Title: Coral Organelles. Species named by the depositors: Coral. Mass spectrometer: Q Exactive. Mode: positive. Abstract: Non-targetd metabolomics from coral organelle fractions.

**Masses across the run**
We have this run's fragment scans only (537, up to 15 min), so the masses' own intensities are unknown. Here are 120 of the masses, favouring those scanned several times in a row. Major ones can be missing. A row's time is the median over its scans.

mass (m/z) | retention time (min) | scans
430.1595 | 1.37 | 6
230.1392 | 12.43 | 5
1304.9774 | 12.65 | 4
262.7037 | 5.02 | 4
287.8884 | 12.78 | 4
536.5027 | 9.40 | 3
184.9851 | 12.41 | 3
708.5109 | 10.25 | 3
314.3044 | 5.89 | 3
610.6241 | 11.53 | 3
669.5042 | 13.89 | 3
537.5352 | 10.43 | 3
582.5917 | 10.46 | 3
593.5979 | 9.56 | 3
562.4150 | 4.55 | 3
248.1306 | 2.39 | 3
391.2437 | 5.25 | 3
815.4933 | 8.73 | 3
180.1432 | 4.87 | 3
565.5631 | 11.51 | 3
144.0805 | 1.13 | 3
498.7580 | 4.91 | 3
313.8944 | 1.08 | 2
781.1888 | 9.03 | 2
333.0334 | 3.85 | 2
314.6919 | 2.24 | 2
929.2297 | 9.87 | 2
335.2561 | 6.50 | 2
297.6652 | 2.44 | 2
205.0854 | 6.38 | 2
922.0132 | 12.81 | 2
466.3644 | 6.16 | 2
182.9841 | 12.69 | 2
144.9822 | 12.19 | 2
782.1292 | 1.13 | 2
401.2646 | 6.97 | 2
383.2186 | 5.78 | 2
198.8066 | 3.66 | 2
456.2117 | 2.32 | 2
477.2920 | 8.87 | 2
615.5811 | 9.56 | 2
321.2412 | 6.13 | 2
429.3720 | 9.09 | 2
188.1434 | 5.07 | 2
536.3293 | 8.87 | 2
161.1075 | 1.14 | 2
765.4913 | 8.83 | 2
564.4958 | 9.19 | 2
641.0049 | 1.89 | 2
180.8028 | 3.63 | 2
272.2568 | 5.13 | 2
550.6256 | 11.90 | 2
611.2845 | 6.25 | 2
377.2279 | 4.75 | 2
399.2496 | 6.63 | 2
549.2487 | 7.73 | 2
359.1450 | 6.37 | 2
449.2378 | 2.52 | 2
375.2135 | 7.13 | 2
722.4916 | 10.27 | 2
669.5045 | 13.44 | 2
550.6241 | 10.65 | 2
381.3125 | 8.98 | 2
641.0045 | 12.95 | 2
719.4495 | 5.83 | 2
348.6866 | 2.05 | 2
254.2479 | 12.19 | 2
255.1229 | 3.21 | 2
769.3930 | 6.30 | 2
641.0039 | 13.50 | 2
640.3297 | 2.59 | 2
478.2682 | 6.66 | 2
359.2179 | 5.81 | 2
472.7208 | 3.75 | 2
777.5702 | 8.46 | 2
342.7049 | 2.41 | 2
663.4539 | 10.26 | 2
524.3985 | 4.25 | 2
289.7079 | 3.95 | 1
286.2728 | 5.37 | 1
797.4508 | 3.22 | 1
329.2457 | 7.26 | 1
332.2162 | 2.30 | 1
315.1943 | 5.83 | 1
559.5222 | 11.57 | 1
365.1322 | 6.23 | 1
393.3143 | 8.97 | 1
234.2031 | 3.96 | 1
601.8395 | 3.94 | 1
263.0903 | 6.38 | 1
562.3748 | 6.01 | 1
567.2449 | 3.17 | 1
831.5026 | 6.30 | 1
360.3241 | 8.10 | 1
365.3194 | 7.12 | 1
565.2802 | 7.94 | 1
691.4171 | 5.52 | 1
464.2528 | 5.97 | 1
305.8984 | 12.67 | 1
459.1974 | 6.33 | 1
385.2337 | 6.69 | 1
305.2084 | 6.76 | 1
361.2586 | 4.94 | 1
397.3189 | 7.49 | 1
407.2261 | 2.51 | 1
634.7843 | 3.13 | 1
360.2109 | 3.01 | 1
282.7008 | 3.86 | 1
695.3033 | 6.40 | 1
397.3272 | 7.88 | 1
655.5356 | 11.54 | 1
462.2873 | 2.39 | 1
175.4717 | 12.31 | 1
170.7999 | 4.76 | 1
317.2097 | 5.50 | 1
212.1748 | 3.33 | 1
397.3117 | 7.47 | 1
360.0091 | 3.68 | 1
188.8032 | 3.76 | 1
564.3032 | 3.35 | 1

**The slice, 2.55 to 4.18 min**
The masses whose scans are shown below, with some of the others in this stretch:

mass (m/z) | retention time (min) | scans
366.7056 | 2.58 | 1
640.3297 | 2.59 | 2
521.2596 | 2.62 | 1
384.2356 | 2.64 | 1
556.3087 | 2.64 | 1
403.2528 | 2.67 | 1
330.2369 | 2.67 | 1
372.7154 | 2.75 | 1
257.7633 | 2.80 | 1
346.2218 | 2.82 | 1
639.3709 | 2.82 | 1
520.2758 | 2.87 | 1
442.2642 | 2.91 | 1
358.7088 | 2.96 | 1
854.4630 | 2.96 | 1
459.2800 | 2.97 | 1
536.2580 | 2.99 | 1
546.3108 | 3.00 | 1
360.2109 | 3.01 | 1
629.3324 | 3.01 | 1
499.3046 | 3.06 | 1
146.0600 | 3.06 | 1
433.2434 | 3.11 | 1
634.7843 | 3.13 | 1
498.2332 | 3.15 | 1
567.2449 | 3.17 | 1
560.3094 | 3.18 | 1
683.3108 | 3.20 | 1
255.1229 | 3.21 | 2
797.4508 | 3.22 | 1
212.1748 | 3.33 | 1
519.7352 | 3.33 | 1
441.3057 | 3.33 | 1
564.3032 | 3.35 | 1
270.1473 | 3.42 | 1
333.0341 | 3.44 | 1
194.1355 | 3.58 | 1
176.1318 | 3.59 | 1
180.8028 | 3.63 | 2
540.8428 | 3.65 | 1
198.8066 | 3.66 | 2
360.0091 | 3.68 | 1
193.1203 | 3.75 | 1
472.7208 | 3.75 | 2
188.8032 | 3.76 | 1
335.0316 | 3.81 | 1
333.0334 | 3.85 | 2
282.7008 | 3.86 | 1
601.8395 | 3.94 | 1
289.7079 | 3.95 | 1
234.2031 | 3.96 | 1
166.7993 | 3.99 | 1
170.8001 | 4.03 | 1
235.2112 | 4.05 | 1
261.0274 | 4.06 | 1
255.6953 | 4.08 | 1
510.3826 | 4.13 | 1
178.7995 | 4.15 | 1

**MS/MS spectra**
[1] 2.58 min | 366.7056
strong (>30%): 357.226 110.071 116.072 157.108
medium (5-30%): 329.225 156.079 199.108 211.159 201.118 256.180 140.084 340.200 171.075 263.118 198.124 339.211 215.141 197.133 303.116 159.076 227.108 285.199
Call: By mass alone: 159.076 C6H11N2O3+, 157.108 C6H13N4O+.

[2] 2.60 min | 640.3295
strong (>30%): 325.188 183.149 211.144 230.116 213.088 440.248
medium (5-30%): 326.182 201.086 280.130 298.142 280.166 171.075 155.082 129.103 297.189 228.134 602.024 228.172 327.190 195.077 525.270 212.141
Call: Likely formula C28H45N7O10 ([M+H]+, ion C28H46N7O10+). Class: Polypeptides.
Fragment ions: 325.188: C15H25N4O4+; 298.142: C14H16N7O+; 297.189: C9H25N6O5+; 280.166: C14H22N3O3+; 230.116: C12H14N4O+•; 228.172: C11H22N3O2+; 228.134: C10H18N3O3+; 211.144: C11H19N2O2+; 195.077: C9H11N2O3+; 183.149: C10H19N2O+; 171.075: C5H9N5O2+•; 155.082: C7H11N2O2+; 129.103: C6H13N2O+

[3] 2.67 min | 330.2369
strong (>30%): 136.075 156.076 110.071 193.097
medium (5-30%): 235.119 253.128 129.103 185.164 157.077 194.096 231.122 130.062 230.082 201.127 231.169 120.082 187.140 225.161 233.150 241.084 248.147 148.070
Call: By mass alone: 110.071 C5H8N3+.

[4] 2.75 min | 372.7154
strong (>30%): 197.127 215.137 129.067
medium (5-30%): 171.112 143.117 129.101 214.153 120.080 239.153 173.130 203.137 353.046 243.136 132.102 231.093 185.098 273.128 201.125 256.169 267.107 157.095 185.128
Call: By mass alone: 132.102 C6H14NO2+, 129.067 C5H9N2O2+, 120.080 C8H10N+.

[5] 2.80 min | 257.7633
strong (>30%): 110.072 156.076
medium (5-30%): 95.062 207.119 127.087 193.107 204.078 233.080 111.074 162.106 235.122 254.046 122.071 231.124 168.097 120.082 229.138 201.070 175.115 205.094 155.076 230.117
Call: Unknown.

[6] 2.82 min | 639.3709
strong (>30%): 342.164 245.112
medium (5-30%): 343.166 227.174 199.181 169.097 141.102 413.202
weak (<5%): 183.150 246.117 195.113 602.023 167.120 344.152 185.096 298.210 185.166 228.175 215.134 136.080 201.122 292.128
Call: Likely formula C30H50N6O9 ([M+H]+, ion C30H51N6O9+). Class: Polypeptides.
Fragment ions: 413.202: C18H29N4O7+; 245.112: C8H15N5O4+•; 199.181: C11H23N2O+; 183.150: C10H19N2O+; 169.097: C8H13N2O2+; 141.102: C7H13N2O+

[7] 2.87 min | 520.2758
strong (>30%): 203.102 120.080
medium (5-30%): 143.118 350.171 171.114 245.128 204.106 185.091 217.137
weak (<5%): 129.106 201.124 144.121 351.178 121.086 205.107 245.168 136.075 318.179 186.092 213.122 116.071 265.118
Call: Likely formula C25H37N5O7 ([M+H]+, ion C25H38N5O7+). Class: Polypeptides.
Fragment ions: 350.171: C17H24N3O5+; 245.128: C14H17N2O2+; 203.102: C8H15N2O4+; 185.091: C8H13N2O3+; 143.118: C7H15N2O+; 120.080: C8H10N+

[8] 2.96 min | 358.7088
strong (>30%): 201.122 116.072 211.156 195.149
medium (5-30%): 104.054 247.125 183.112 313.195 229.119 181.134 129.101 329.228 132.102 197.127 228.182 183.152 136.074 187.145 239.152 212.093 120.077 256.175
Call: By mass alone: 132.102 C6H14NO2+.

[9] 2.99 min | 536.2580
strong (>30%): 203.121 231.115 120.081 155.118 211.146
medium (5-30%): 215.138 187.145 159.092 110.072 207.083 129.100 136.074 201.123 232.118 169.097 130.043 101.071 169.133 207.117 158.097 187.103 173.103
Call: By mass alone: 173.103 C6H13N4O2+, 169.097 C8H13N2O2+, 159.092 C10H11N2+, 158.097 C11H12N+, 155.118 C8H15N2O+, 120.081 C8H10N+, 110.072 C5H8N3+, 101.071 C4H9N2O+.

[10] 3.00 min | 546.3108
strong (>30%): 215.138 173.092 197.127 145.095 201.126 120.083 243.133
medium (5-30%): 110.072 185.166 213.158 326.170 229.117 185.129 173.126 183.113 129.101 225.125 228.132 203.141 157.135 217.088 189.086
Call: By mass alone: 173.092 C7H13N2O3+, 110.072 C5H8N3+.

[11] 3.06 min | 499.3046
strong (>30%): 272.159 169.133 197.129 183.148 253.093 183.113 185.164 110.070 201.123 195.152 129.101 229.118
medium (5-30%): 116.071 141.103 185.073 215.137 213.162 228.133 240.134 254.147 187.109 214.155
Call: By mass alone: 116.071 C5H10NO2+.

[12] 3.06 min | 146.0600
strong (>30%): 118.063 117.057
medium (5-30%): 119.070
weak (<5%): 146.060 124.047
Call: Tentative composition C9H8NO+. This spectrum alone may not be enough to confirm it.

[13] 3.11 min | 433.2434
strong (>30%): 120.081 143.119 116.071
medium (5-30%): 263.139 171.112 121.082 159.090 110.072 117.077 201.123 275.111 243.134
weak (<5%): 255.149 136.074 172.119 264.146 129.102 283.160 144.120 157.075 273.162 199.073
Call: Likely formula C22H32N4O5 ([M+H]+, ion C22H33N4O5+).
Fragment ions: 263.139: C14H19N2O3+; 255.149: C16H19N2O+; 243.134: C11H19N2O4+; 201.123: C9H17N2O3+; 171.112: C8H15N2O2+; 143.119: C7H15N2O+; 129.102: C6H13N2O+; 120.081: C8H10N+; 116.071: C5H10NO2+; 110.072: C5H8N3+

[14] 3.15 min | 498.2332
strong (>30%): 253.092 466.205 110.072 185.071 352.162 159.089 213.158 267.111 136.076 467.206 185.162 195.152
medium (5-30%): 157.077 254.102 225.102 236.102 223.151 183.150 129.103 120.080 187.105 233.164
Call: By mass alone: 136.076 C8H10NO+, 129.103 C6H13N2O+.

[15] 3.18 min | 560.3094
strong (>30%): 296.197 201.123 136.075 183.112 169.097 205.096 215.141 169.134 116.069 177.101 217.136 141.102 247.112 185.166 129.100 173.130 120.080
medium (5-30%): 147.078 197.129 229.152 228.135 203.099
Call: By mass alone: 169.134 C9H17N2O+, 169.097 C8H13N2O2+.

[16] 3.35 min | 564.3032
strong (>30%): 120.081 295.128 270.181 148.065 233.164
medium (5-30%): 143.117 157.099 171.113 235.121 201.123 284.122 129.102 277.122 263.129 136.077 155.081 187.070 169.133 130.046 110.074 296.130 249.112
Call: Tentative composition C27H42N5O8+.
Fragment ions: 295.128: C14H19N2O5+; 277.122: C19H17O2+; 270.181: C13H24N3O3+; 263.129: C16H15N4+; 249.112: C14H17O4+; 235.121: C13H17NO3+•; 201.123: C9H17N2O3+; 171.113: C8H15N2O2+; 169.133: C9H17N2O+; 155.081: C7H11N2O2+; 143.117: C7H15N2O+; 129.102: C6H13N2O+; 120.081: C8H10N+
Possible structures for C27H41N5O8 [M+H]+ (probability): CCC(C)C(NC(=O)C(Cc1ccccc1)NC(=O)C(CC(C)C)NC(=O)CN)C(=O)NC(CC(=O)O)C(=O)O 0.10; CC(C)CC(NC(=O)CN)C(=O)NC(Cc1ccccc1)C(=O)NC(CCC(=O)O)C(=O)NC(C(=O)O)C(C)C 0.09; CCC(C)C(NC(=O)C(NC(=O)CN)C(C)C)C(=O)NC(Cc1ccccc1)C(=O)NC(CCC(=O)O)C(=O)O (in silico) 0.05; something else 0.76

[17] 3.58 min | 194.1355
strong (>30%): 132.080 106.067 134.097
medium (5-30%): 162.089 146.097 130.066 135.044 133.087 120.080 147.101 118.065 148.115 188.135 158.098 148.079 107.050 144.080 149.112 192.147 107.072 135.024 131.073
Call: Unassigned.

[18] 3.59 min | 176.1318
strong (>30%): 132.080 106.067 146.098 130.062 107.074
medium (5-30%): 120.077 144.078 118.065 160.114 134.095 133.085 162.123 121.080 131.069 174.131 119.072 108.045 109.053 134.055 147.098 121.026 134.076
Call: By mass alone: 118.065 C8H8N+.

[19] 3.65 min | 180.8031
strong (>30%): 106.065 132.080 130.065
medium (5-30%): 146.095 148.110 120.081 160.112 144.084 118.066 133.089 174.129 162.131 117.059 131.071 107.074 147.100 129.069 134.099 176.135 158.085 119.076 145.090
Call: No annotation.

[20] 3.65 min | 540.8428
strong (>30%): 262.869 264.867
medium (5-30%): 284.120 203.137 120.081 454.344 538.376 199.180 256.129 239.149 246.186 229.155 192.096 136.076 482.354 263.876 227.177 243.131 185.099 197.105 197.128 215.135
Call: By mass alone: 136.076 C8H10NO+, 120.081 C8H10N+.

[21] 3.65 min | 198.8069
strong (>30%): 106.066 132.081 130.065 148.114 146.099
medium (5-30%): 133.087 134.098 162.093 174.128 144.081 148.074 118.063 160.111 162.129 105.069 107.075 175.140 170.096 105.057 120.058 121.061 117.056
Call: Unknown.

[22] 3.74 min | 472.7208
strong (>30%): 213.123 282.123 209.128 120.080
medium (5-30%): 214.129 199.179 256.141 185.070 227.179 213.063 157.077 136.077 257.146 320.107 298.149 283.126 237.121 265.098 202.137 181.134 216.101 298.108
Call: By mass alone: 120.080 C8H10N+.

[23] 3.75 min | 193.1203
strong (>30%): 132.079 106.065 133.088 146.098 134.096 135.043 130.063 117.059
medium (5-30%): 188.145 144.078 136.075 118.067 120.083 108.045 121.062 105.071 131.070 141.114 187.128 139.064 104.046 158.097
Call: By mass alone: 134.096 C9H12N+.

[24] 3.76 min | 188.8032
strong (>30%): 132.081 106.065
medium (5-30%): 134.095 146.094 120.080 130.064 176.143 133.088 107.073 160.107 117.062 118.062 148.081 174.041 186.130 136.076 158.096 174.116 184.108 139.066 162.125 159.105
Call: No confident match or formula.

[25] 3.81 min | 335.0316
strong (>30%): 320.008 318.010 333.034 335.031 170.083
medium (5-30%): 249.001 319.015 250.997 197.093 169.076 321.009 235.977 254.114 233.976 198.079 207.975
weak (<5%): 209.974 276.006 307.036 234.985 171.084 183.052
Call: Reads as metal adduct ion.

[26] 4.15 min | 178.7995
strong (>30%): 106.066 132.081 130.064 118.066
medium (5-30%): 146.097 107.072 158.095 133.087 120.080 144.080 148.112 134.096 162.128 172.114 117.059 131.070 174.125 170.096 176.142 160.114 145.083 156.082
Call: Not annotated.

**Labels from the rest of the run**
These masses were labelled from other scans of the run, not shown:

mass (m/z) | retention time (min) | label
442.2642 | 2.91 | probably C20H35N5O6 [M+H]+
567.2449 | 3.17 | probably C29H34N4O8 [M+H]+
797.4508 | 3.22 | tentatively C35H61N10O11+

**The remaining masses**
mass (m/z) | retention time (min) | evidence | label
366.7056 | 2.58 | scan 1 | no label
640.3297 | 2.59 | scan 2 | probably C28H45N7O10 [M+H]+
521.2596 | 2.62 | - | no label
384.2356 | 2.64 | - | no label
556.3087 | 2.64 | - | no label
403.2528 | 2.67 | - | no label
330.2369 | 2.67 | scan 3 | no label
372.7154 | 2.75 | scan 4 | no label
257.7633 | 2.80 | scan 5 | no label
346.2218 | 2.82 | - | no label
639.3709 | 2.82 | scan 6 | probably C30H50N6O9 [M+H]+
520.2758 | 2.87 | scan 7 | probably C25H37N5O7 [M+H]+
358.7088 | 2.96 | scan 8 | no label
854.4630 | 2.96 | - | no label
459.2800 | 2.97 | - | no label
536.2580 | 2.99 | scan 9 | no label
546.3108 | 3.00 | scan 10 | no label
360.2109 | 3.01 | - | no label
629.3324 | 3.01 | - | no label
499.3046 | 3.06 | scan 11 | no label
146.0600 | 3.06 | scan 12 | tentatively C9H8NO+
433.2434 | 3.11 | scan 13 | probably C22H32N4O5 [M+H]+
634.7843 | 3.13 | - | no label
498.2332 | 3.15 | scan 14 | no label
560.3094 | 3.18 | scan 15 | no label
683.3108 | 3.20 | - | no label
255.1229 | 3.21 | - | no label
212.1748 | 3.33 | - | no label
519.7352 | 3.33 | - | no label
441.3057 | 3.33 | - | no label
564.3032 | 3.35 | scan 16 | tentatively C27H42N5O8+
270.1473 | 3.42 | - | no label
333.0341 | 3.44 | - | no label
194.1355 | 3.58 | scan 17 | no label
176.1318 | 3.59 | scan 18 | no label
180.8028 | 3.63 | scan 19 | no label
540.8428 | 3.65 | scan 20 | no label
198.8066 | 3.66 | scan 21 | no label
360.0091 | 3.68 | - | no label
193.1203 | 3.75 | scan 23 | no label
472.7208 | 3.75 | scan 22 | no label
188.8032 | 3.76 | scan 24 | no label
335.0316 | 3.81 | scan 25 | probably a metal adduct ion
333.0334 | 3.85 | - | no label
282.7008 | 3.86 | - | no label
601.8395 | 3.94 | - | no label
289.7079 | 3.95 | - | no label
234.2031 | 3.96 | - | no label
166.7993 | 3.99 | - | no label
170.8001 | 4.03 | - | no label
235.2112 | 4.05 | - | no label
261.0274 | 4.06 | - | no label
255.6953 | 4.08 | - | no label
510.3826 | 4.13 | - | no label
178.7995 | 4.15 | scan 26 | no label